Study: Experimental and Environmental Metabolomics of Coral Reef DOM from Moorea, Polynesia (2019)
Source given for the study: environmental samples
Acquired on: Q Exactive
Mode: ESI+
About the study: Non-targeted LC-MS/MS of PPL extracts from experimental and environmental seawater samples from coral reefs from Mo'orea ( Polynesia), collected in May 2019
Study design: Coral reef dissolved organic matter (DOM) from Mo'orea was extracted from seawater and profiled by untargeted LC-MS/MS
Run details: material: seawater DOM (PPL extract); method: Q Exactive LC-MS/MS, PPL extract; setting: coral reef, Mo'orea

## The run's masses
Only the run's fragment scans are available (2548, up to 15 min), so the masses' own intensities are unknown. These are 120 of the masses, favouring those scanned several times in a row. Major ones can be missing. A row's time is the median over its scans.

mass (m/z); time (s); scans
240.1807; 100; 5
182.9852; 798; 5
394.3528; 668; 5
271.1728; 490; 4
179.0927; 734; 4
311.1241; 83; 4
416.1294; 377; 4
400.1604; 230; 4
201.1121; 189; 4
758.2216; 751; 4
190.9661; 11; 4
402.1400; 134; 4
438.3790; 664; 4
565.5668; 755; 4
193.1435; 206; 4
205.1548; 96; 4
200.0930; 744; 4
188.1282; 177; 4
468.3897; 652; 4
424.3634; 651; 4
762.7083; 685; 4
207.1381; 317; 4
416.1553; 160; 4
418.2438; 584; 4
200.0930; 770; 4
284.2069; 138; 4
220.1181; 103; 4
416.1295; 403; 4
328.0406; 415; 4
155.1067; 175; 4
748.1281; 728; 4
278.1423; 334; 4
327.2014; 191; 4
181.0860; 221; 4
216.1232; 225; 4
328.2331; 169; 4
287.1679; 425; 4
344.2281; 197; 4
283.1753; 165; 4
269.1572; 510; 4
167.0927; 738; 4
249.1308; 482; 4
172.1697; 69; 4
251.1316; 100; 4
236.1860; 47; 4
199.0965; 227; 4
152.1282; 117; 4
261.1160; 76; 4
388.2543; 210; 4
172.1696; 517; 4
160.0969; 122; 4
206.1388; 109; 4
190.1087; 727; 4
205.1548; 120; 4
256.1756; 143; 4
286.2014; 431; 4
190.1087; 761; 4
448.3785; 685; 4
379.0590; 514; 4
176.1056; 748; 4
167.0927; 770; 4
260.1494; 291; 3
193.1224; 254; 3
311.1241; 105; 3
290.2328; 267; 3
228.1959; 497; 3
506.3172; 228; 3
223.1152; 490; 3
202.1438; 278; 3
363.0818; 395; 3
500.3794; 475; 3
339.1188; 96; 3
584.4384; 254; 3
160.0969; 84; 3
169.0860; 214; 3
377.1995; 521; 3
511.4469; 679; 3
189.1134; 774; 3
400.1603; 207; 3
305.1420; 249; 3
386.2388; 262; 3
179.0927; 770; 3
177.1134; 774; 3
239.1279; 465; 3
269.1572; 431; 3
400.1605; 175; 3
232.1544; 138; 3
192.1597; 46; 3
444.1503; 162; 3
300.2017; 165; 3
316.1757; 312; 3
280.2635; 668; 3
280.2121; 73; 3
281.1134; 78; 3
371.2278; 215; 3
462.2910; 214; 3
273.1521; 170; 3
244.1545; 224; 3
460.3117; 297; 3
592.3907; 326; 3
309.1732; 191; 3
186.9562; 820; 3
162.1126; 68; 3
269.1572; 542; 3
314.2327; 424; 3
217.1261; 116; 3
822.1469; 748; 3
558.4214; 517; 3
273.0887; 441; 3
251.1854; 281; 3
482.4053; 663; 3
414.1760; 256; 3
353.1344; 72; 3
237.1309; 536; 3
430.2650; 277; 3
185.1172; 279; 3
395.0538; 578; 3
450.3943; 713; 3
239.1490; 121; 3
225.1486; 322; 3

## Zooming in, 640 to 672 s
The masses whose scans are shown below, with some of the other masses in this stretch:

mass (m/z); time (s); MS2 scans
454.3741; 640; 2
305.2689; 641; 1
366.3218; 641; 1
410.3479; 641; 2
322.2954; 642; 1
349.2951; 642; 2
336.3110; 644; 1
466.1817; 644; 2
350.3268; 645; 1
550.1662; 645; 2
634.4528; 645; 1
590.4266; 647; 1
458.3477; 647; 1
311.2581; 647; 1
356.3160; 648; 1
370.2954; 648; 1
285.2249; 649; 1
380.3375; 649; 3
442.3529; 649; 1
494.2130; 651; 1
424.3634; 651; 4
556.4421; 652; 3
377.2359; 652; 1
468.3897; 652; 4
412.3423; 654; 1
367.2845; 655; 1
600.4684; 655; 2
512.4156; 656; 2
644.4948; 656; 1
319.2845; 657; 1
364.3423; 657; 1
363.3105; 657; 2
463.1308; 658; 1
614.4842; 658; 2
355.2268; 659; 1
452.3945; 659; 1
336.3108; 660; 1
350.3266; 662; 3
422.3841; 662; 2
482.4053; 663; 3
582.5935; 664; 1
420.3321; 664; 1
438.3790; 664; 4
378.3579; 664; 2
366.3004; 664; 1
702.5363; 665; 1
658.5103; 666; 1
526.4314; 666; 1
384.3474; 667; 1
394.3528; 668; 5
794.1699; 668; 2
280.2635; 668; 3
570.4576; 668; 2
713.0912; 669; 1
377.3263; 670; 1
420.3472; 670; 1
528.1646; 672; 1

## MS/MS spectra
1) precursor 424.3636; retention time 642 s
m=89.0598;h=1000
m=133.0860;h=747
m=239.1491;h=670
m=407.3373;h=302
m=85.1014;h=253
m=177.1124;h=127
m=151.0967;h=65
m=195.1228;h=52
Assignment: [M+NH4]+ of C22H46O6; probably Laureth-5, CCCCCCCCCCCCOCCOCCOCCOCCOCCO or a near isomer. Class: Organooxygen compounds.
Peak formulas, by exact mass: 85.1014 = C6H13+ | 151.0967 = C6H15O4+ | 195.1228 = C8H19O5+ | 239.1491 = C10H23O6+ | 407.3373 = C22H47O6+ loss of NH3

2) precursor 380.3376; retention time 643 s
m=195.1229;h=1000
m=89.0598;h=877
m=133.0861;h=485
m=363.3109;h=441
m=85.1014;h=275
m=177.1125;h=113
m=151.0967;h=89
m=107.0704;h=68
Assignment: [M+NH4]+ of C20H42O5; probably 3,6,9,12-Tetraoxatetracosan-1-ol, CCCCCCCCCCCCOCCOCCOCCOCCO or a near isomer. Class: Organooxygen compounds.
Peak formulas, by exact mass: 85.1014 = C6H13+ | 107.0704 = C4H11O3+ | 151.0967 = C6H15O4+ | 195.1229 = C8H19O5+ | 363.3109 = C20H43O5+ loss of NH3

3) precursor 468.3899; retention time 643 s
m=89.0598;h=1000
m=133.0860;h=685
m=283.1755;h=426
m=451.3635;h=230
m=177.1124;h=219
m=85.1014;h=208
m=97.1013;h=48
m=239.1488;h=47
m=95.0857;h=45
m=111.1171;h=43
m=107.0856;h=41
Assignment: Likely formula C24H50O7 ([M+NH4]+, ion C24H54NO7+). Class: Organooxygen compounds.
Peak formulas, by exact mass: 85.1014 = C6H13+ | 95.0857 = C7H11+ | 97.1013 = C7H13+ | 107.0856 = C8H11+ | 111.1171 = C8H15+ | 239.1488 = C10H23O6+ | 283.1755 = C12H27O7+ | 451.3635 = C24H51O7+ loss of NH3
Chance of each structure for C24H50O7 [M+NH4]+: Hexaethylene glycol monododecyl ether, CCCCCCCCCCCCOCCOCCOCCOCCOCCOCCO: 0.38 | CCCCCCCCCCC(C)OCCOCCOCCOCCOCCOCCO (in silico): 0.05 | other: 0.57

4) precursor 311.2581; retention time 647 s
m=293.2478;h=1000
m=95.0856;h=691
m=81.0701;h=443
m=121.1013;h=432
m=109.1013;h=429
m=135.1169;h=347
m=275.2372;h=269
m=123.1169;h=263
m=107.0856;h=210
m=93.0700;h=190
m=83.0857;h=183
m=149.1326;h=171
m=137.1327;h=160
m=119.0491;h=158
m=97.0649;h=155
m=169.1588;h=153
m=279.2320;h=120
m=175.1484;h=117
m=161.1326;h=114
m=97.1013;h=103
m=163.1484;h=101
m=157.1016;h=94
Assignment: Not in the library, but it fragments like FA 20:2 offset by +1.9793 = +O -CH2. So [M+H]+ of C19H34O3. The link is tentative.
Peak formulas, by exact mass: 81.0701 = C6H9+ | 83.0857 = C6H11+ | 93.0700 = C7H9+ | 95.0856 = C7H11+ | 97.0649 = C6H9O+ | 97.1013 = C7H13+ | 107.0856 = C8H11+ | 109.1013 = C8H13+ | 123.1169 = C9H15+ | 135.1169 = C10H15+ | 137.1327 = C10H17+ | 149.1326 = C11H17+ | 161.1326 = C12H17+ | 163.1484 = C12H19+ | 275.2372 = C19H31O+ loss of 2 H2O | 293.2478 = C19H33O2+ loss of H2O

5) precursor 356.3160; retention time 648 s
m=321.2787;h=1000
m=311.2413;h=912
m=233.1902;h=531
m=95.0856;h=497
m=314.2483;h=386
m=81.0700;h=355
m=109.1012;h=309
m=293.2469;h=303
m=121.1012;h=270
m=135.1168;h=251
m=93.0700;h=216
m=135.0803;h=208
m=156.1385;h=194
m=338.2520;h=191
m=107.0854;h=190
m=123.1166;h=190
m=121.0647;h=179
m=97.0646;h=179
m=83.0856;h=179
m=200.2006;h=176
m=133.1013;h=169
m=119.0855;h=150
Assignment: Ion formula C21H42NO3+; adduct and structure open.
Peak formulas, by exact mass: 81.0700 = C6H9+ | 83.0856 = C6H11+ | 93.0700 = C7H9+ | 95.0856 = C7H11+ | 97.0646 = C6H9O+ | 107.0854 = C8H11+ | 109.1012 = C8H13+ | 119.0855 = C9H11+ | 121.0647 = C8H9O+ | 123.1166 = C9H15+ | 133.1013 = C10H13+ | 135.0803 = C9H11O+ | 135.1168 = C10H15+ | 156.1385 = C9H18NO+ | 200.2006 = C12H26NO+ | 293.2469 = C19H33O2+ | 321.2787 = C21H37O2+ loss of H2O + NH3

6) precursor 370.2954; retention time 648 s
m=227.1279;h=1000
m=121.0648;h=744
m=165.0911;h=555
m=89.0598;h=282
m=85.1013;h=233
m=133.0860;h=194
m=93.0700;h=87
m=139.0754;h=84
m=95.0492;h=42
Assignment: Likely formula C21H36O4 ([M+NH4]+, ion C21H40NO4+). Class: Phenol ethers.
Peak formulas, by exact mass: 85.1013 = C6H13+ | 93.0700 = C7H9+ | 95.0492 = C6H7O+ | 121.0648 = C8H9O+ | 139.0754 = C8H11O2+ | 165.0911 = C10H13O2+ | 227.1279 = C12H19O4+
Chance of each structure for C21H36O4 [M+NH4]+: CCCCCCC(C)(C)c1ccc(OCCOCCOCCO)cc1: 0.29 | other: 0.71

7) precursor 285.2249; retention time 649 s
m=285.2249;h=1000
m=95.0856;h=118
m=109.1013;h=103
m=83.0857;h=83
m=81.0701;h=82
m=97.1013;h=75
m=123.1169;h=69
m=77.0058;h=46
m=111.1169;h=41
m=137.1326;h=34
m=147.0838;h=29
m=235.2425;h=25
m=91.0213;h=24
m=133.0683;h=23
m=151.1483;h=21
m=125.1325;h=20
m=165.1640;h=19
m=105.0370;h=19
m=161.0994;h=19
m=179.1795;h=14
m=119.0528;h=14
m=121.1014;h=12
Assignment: Likely formula C17H32OS ([M+H]+, ion C17H33OS+).
Peak formulas, by exact mass: 77.0058 = C2H5OS+ | 81.0701 = C6H9+ | 83.0857 = C6H11+ | 91.0213 = C3H7OS+ | 95.0856 = C7H11+ | 97.1013 = C7H13+ | 105.0370 = C4H9OS+ | 109.1013 = C8H13+ | 111.1169 = C8H15+ | 119.0528 = C5H11OS+ | 123.1169 = C9H15+ | 125.1325 = C9H17+ | 133.0683 = C6H13OS+ | 137.1326 = C10H17+ | 147.0838 = C7H15OS+ | 151.1483 = C11H19+ | 161.0994 = C8H17OS+ | 165.1640 = C12H21+ | 179.1795 = C13H23+ | 235.2425 = C17H31+ loss of H2OS | 285.2249 = C17H33OS+ (precursor)

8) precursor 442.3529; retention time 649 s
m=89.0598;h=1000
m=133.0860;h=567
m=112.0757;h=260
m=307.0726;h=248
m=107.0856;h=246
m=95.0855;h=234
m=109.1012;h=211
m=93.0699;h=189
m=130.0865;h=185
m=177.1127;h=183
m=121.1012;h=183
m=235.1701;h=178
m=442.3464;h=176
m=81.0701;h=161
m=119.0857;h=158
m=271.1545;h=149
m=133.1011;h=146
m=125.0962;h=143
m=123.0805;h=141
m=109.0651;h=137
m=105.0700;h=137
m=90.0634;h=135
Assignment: Ion formula probably C25H48NO5+.
Peak formulas, by exact mass: 81.0701 = C6H9+ | 93.0699 = C7H9+ | 95.0855 = C7H11+ | 105.0700 = C8H9+ | 107.0856 = C8H11+ | 109.0651 = C7H9O+ | 109.1012 = C8H13+ | 119.0857 = C9H11+ | 125.0962 = C8H13O+ | 133.1011 = C10H13+ | 235.1701 = C15H23O2+ | 271.1545 = C14H23O5+

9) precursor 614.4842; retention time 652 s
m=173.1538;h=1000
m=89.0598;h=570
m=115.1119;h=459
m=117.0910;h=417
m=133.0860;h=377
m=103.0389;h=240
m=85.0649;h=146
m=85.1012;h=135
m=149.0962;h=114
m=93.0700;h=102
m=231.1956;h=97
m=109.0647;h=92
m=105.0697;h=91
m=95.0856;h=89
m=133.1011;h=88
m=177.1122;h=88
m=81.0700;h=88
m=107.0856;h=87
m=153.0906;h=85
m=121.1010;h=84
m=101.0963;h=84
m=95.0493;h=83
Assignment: Likely formula C31H64O10 ([M+NH4]+, ion C31H68NO10+). Class: Organooxygen compounds.
Peak formulas, by exact mass: 81.0700 = C6H9+ | 85.0649 = C5H9O+ | 85.1012 = C6H13+ | 89.0598 = C4H9O2+ | 93.0700 = C7H9+ | 95.0493 = C6H7O+ | 95.0856 = C7H11+ | 101.0963 = C6H13O+ | 103.0389 = C4H7O3+ | 105.0697 = C8H9+ | 107.0856 = C8H11+ | 109.0647 = C7H9O+ | 115.1119 = C7H15O+ | 117.0910 = C6H13O2+ | 133.0860 = C6H13O3+ | 133.1011 = C10H13+ | 149.0962 = C10H13O+ | 153.0906 = C9H13O2+ | 173.1538 = C10H21O2+ | 177.1122 = C8H17O4+ | 231.1956 = C13H27O3+
Chance of each structure for C31H64O10 [M+NH4]+: CCCCOCC(C)OCC(C)OCC(C)OCC(C)OCC(C)OCC(C)OCC(C)OCC(C)OCC(C)O: 0.43 | CCCCOC(C)COC(C)COC(C)COC(C)COC(C)COC(C)COC(C)COC(C)COC(C)CO: 0.14 | other: 0.43

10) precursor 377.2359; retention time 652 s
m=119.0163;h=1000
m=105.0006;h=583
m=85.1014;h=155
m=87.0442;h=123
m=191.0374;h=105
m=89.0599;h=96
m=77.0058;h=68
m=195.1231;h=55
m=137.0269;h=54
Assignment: Likely formula C19H36O5S ([M+H]+, ion C19H37O5S+). Class: Carboxylic acids and derivatives.
Peak formulas, by exact mass: 77.0058 = C2H5OS+ | 85.1014 = C6H13+ | 87.0442 = C4H7O2+ | 105.0006 = C3H5O2S+ | 119.0163 = C4H7O2S+ | 137.0269 = C4H9O3S+ | 191.0374 = C7H11O4S+ | 195.1231 = C8H19O5+

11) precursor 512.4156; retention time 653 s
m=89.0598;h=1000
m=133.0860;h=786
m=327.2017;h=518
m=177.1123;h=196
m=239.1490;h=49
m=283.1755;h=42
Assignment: Likely formula C26H54O8 ([M+NH4]+, ion C26H58NO8+). Class: Organooxygen compounds.
Peak formulas, by exact mass: 89.0598 = C4H9O2+ | 133.0860 = C6H13O3+ | 177.1123 = C8H17O4+ | 239.1490 = C10H23O6+ | 283.1755 = C12H27O7+ | 327.2017 = C14H31O8+

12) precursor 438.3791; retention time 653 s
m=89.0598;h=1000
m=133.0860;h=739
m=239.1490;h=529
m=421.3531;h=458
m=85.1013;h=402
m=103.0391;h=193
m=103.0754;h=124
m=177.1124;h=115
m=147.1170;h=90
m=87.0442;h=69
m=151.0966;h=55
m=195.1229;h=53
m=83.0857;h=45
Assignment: Likely formula C23H48O6 ([M+NH4]+, ion C23H52NO6+). Class: Organooxygen compounds.
Peak formulas, by exact mass: 83.0857 = C6H11+ | 85.1013 = C6H13+ | 87.0442 = C4H7O2+ | 103.0391 = C4H7O3+ | 103.0754 = C5H11O2+ | 147.1170 = C11H15+ | 151.0966 = C6H15O4+ | 195.1229 = C8H19O5+ | 239.1490 = C10H23O6+ | 421.3531 = C23H49O6+ loss of NH3

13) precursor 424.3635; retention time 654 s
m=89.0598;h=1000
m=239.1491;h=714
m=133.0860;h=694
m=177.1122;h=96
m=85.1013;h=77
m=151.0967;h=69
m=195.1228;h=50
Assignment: [M+NH4]+ of C22H46O6; probably Laureth-5, CCCCCCCCCCCCOCCOCCOCCOCCOCCO or a near isomer. Class: Organooxygen compounds.
Peak formulas, by exact mass: 85.1013 = C6H13+ | 151.0967 = C6H15O4+ | 195.1228 = C8H19O5+ | 239.1491 = C10H23O6+

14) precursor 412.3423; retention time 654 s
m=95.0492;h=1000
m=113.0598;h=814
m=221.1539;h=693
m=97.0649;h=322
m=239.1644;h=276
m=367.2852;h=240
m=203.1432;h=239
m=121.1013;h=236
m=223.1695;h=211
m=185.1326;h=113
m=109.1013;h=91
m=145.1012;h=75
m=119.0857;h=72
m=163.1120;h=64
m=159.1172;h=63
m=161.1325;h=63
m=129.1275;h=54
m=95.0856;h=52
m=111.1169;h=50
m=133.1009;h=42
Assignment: Ion formula C24H46NO4+; adduct and structure open.
Peak formulas, by exact mass: 95.0492 = C6H7O+ | 95.0856 = C7H11+ | 97.0649 = C6H9O+ | 109.1013 = C8H13+ | 111.1169 = C8H15+ | 113.0598 = C6H9O2+ | 119.0857 = C9H11+ | 129.1275 = C8H17O+ | 133.1009 = C10H13+ | 145.1012 = C11H13+ | 159.1172 = C12H15+ | 161.1325 = C12H17+ | 163.1120 = C11H15O+ | 185.1326 = C14H17+ | 203.1432 = C14H19O+ | 221.1539 = C14H21O2+ | 223.1695 = C14H23O2+ | 239.1644 = C14H23O3+ | 367.2852 = C22H39O4+ loss of C2H7N

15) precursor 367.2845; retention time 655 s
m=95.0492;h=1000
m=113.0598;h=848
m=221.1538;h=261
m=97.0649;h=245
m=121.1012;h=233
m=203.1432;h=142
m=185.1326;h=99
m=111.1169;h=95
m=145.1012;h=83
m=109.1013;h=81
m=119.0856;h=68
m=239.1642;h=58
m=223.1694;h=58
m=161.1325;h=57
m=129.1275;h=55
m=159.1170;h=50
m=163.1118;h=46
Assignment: Ion formula C22H39O4+; adduct and structure open.
Peak formulas, by exact mass: 95.0492 = C6H7O+ | 97.0649 = C6H9O+ | 109.1013 = C8H13+ | 111.1169 = C8H15+ | 113.0598 = C6H9O2+ | 119.0856 = C9H11+ | 129.1275 = C8H17O+ | 145.1012 = C11H13+ | 159.1170 = C12H15+ | 161.1325 = C12H17+ | 163.1118 = C11H15O+ | 185.1326 = C14H17+ | 221.1538 = C14H21O2+ | 223.1694 = C14H23O2+ | 239.1642 = C14H23O3+

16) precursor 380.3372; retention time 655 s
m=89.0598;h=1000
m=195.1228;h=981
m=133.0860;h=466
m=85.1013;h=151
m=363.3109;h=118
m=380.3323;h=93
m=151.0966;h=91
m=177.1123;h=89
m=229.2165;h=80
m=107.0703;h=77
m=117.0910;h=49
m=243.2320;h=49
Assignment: Tentatively 3,6,9,12-Tetraoxatetracosan-1-ol, CCCCCCCCCCCCOCCOCCOCCOCCO or a related isomer (C20H42O5, [M+NH4]+). Class: Organooxygen compounds.
Peak formulas, by exact mass: 85.1013 = C6H13+ | 107.0703 = C4H11O3+ | 117.0910 = C6H13O2+ | 151.0966 = C6H15O4+ | 195.1228 = C8H19O5+ | 363.3109 = C20H43O5+ loss of NH3

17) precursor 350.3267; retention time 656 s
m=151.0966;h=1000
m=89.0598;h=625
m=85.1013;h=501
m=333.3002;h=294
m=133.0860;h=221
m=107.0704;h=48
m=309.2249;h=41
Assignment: Tentatively 2-[2-(2-tridecoxyethoxy)ethoxy]ethanol, CCCCCCCCCCCCCOCCOCCOCCO or a related isomer (C19H40O4, [M+NH4]+). Class: Organooxygen compounds.
Peak formulas, by exact mass: 85.1013 = C6H13+ | 107.0704 = C4H11O3+ | 151.0966 = C6H15O4+ | 333.3002 = C19H41O4+ loss of NH3

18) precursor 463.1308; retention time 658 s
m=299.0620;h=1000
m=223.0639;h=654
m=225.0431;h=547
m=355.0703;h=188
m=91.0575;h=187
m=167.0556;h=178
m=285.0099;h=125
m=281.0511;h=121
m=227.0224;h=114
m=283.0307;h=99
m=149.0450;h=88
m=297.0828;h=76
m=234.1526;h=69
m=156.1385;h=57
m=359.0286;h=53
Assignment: [M+H-2H2O]+ of C23H25F3N2O5S; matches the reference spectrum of CC1CN(c2ccc(OC(F)(F)F)cc2)CC(C)N1S(=O)(=O)c1cccc2c1CC(C(=O)O)C2.
Peak formulas, by exact mass: 91.0575 = C4H11S+ | 299.0620 = C16H9F2N2O2+

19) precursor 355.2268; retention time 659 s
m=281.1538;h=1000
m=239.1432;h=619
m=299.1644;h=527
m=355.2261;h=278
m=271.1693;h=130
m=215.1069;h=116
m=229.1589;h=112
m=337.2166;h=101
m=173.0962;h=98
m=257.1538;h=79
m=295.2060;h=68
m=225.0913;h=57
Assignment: Ion formula C23H31O3+; adduct and structure open.
Peak formulas, by exact mass: 173.0962 = C12H13O+ | 215.1069 = C14H15O2+ | 225.0913 = C15H13O2+ | 229.1589 = C16H21O+ | 239.1432 = C17H19O+ | 257.1538 = C17H21O2+ loss of C6H10O | 271.1693 = C18H23O2+ loss of C5H8O | 281.1538 = C19H21O2+ loss of C4H10O | 295.2060 = C21H27O+ loss of C2H4O2 | 299.1644 = C19H23O3+ loss of C4H8 | 337.2166 = C23H29O2+ loss of H2O | 355.2261 = C23H31O3+ (precursor)

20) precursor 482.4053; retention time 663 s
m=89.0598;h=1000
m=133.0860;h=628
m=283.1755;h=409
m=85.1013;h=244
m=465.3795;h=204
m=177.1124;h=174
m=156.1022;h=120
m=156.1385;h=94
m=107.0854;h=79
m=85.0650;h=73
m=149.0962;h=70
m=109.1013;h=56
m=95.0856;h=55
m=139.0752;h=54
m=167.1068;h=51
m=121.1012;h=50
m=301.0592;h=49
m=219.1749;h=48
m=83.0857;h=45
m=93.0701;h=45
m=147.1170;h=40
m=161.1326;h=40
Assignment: Likely formula C25H52O7 ([M+NH4]+, ion C25H56NO7+). Class: Organooxygen compounds.
Peak formulas, by exact mass: 83.0857 = C6H11+ | 85.0650 = C5H9O+ | 85.1013 = C6H13+ | 93.0701 = C7H9+ | 95.0856 = C7H11+ | 107.0854 = C8H11+ | 109.1013 = C8H13+ | 139.0752 = C8H11O2+ | 147.1170 = C11H15+ | 149.0962 = C10H13O+ | 156.1022 = C8H14NO2+ | 156.1385 = C9H18NO+ | 161.1326 = C12H17+ | 167.1068 = C10H15O2+ | 219.1749 = C15H23O+ | 283.1755 = C12H27O7+ | 465.3795 = C25H53O7+ loss of NH3

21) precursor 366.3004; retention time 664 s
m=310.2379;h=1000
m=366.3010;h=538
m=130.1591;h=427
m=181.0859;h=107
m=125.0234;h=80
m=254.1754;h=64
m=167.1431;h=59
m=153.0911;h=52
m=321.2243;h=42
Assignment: Likely formula C22H39NO3 ([M+H]+, ion C22H40NO3+).
Peak formulas, by exact mass: 125.0234 = C6H5O3+ | 130.1591 = C8H20N+ | 153.0911 = C9H13O2+ | 167.1431 = C11H19O+ | 181.0859 = C10H13O3+ | 254.1754 = C14H24NO3+ | 310.2379 = C18H32NO3+ loss of C4H8 | 366.3010 = C22H40NO3+ (precursor)

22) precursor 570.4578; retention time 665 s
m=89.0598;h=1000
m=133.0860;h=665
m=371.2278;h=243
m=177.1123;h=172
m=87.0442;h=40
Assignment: Likely formula C29H60O9 ([M+NH4]+, ion C29H64NO9+). Class: Organooxygen compounds.
Peak formulas, by exact mass: 87.0442 = C4H7O2+ | 89.0598 = C4H9O2+ | 133.0860 = C6H13O3+ | 177.1123 = C8H17O4+ | 371.2278 = C16H35O9+
Chance of each structure for C29H60O9 [M+NH4]+: CCCCCCCCCCCC(C)OCCOCCOCCOCCOCCOCCOCCOCCO: 0.26 | CCCCCCCCCCCCCOCCOCCOCCOCCOCCOCCOCCOCCO: 0.14 | CCCCCCCCCCC(CC)OCCOCCOCCOCCOCCOCCOCCOCCO (in silico): 0.04 | CCCCCCC(CCCCCC)OCCOCCOCCOCCOCCOCCOCCOCCO (in silico): 0.03 | other: 0.53

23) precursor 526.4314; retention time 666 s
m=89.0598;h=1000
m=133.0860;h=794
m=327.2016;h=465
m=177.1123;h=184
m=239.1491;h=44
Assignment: Likely formula C27H56O8 ([M+NH4]+, ion C27H60NO8+). Class: Organooxygen compounds.
Peak formulas, by exact mass: 239.1491 = C10H23O6+ | 327.2016 = C14H31O8+
Chance of each structure for C27H56O8 [M+NH4]+: CCCCCCCCCCCCCOCCOCCOCCOCCOCCOCCOCCO: 0.19 | CCCCCCCCCCCC(C)OCCOCCOCCOCCOCCOCCOCCO (in silico): 0.10 | other: 0.71

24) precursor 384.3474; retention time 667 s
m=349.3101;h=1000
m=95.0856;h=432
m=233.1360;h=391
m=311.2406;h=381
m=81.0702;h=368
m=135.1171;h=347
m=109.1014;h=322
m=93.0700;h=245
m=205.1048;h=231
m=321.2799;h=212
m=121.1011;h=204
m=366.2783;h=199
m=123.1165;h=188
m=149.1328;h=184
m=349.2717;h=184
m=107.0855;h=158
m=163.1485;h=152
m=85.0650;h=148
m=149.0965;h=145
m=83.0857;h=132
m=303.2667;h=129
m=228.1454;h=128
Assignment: Ion formula C23H46NO3+; adduct and structure open.
Peak formulas, by exact mass: 81.0702 = C6H9+ | 83.0857 = C6H11+ | 85.0650 = C5H9O+ | 93.0700 = C7H9+ | 95.0856 = C7H11+ | 107.0855 = C8H11+ | 109.1014 = C8H13+ | 123.1165 = C9H15+ | 135.1171 = C10H15+ | 149.0965 = C10H13O+ | 149.1328 = C11H17+ | 163.1485 = C12H19+ | 321.2799 = C21H37O2+ | 349.3101 = C23H41O2+ loss of H2O + NH3

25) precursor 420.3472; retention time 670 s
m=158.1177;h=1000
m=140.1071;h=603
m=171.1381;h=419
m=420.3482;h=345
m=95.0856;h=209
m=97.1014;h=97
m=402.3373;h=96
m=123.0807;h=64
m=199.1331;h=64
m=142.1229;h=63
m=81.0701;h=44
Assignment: Likely formula C26H45NO3 ([M+H]+, ion C26H46NO3+).
Peak formulas, by exact mass: 81.0701 = C6H9+ | 95.0856 = C7H11+ | 97.1014 = C7H13+ | 140.1071 = C8H14NO+ | 142.1229 = C8H16NO+ | 158.1177 = C8H16NO2+ | 171.1381 = C10H19O2+ | 199.1331 = C11H19O3+ | 402.3373 = C26H44NO2+ loss of H2O | 420.3482 = C26H46NO3+ (precursor)

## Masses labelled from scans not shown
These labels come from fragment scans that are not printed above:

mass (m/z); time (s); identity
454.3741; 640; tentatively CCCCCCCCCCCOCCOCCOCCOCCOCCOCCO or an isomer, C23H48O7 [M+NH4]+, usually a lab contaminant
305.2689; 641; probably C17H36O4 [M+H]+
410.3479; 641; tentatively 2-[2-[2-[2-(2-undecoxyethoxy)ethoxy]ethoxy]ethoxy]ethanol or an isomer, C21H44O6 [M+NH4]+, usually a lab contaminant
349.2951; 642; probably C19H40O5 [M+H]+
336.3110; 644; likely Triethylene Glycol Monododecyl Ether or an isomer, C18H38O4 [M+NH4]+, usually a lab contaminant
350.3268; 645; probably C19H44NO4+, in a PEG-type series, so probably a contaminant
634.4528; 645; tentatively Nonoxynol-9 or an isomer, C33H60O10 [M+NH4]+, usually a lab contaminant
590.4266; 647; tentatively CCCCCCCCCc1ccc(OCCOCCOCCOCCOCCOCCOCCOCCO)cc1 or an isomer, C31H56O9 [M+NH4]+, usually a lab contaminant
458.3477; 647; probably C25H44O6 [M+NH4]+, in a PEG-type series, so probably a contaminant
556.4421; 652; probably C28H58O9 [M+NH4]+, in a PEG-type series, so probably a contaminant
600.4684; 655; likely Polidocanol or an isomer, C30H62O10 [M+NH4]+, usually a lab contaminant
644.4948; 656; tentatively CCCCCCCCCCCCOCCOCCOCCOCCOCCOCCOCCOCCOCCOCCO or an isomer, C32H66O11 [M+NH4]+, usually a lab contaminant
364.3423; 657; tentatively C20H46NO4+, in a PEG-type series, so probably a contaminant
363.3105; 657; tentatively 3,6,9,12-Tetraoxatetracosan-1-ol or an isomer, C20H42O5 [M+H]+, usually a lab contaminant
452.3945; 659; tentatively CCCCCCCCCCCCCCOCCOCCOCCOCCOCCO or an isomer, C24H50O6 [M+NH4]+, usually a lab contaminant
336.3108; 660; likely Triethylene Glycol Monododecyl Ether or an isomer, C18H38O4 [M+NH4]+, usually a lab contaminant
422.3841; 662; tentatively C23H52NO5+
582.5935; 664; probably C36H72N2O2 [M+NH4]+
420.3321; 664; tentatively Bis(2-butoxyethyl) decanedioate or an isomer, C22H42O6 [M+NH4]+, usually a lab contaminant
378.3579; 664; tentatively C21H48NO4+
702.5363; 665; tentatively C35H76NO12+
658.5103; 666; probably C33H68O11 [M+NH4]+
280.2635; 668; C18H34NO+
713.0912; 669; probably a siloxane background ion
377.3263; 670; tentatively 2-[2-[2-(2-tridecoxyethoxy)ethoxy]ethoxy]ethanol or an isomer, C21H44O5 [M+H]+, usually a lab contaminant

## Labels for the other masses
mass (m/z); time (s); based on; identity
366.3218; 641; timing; probably [M+NH4]+ of the molecule that gives 349.2951 (C19H40O5)
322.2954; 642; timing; probably [M+NH4]+ of the molecule that gives 305.2689 (C17H36O4)
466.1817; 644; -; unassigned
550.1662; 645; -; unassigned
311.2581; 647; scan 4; probably C19H34O3 [M+H]+
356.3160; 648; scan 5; C21H42NO3+
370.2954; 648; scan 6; probably C21H36O4 [M+NH4]+, in a PEG-type series, so probably a contaminant
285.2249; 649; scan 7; probably C17H32OS [M+H]+
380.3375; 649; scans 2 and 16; likely 3,6,9,12-Tetraoxatetracosan-1-ol or an isomer, C20H42O5 [M+NH4]+, usually a lab contaminant
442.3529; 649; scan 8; tentatively C25H48NO5+
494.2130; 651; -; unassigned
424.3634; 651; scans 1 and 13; likely Laureth-5 or an isomer, C22H46O6 [M+NH4]+, usually a lab contaminant
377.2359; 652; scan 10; probably C19H36O5S [M+H]+
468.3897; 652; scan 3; probably C24H50O7 [M+NH4]+, in a PEG-type series, so probably a contaminant
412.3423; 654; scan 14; C24H46NO4+
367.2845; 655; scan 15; C22H39O4+
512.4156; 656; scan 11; probably C26H54O8 [M+NH4]+, in a PEG-type series, so probably a contaminant
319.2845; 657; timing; probably [M+H]+ of the molecule that gives 336.3108 (likely Triethylene Glycol Monododecyl Ether or an isomer), usually a lab contaminant
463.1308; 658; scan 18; putatively CC1CN(c2ccc(OC(F)(F)F)cc2)CC(C)N1S(=O)(=O)c1cccc2c1CC(C(=O)O)C2, C23H25F3N2O5S [M+H-2H2O]+
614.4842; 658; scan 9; probably C31H64O10 [M+NH4]+
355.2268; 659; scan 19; C23H31O3+
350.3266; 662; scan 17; tentatively 2-[2-(2-tridecoxyethoxy)ethoxy]ethanol or an isomer, C19H40O4 [M+NH4]+, usually a lab contaminant
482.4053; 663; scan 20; probably C25H52O7 [M+NH4]+, in a PEG-type series, so probably a contaminant
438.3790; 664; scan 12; probably C23H48O6 [M+NH4]+, in a PEG-type series, so probably a contaminant
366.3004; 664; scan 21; probably C22H39NO3 [M+H]+
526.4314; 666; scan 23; probably C27H56O8 [M+NH4]+, in a PEG-type series, so probably a contaminant
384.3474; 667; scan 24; C23H46NO3+
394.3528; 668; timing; probably [M+NH4]+ of the molecule that gives 377.3263 (C21H44O5), usually a lab contaminant
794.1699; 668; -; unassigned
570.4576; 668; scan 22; probably C29H60O9 [M+NH4]+, in a PEG-type series, so probably a contaminant
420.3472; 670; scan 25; probably C26H45NO3 [M+H]+
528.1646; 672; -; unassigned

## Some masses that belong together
- At 641 s, 2 masses probably come from one molecule, C17H36O4: 305.2689 [M+H]+ and 322.2954 [M+NH4]+.
- At 642 s, 2 masses probably come from one molecule, C19H40O5: 349.2951 [M+H]+ and 366.3218 [M+NH4]+.
- At 660 s, 2 masses probably come from one molecule, likely Triethylene Glycol Monododecyl Ether or an isomer (C18H38O4), usually a lab contaminant: 336.3108 [M+NH4]+ and 319.2845 [M+H]+.
- At 670 s, 2 masses probably come from one molecule, tentatively 2-[2-[2-(2-tridecoxyethoxy)ethoxy]ethoxy]ethanol or an isomer (C21H44O5), usually a lab contaminant: 377.3263 [M+H]+ and 394.3528 [M+NH4]+.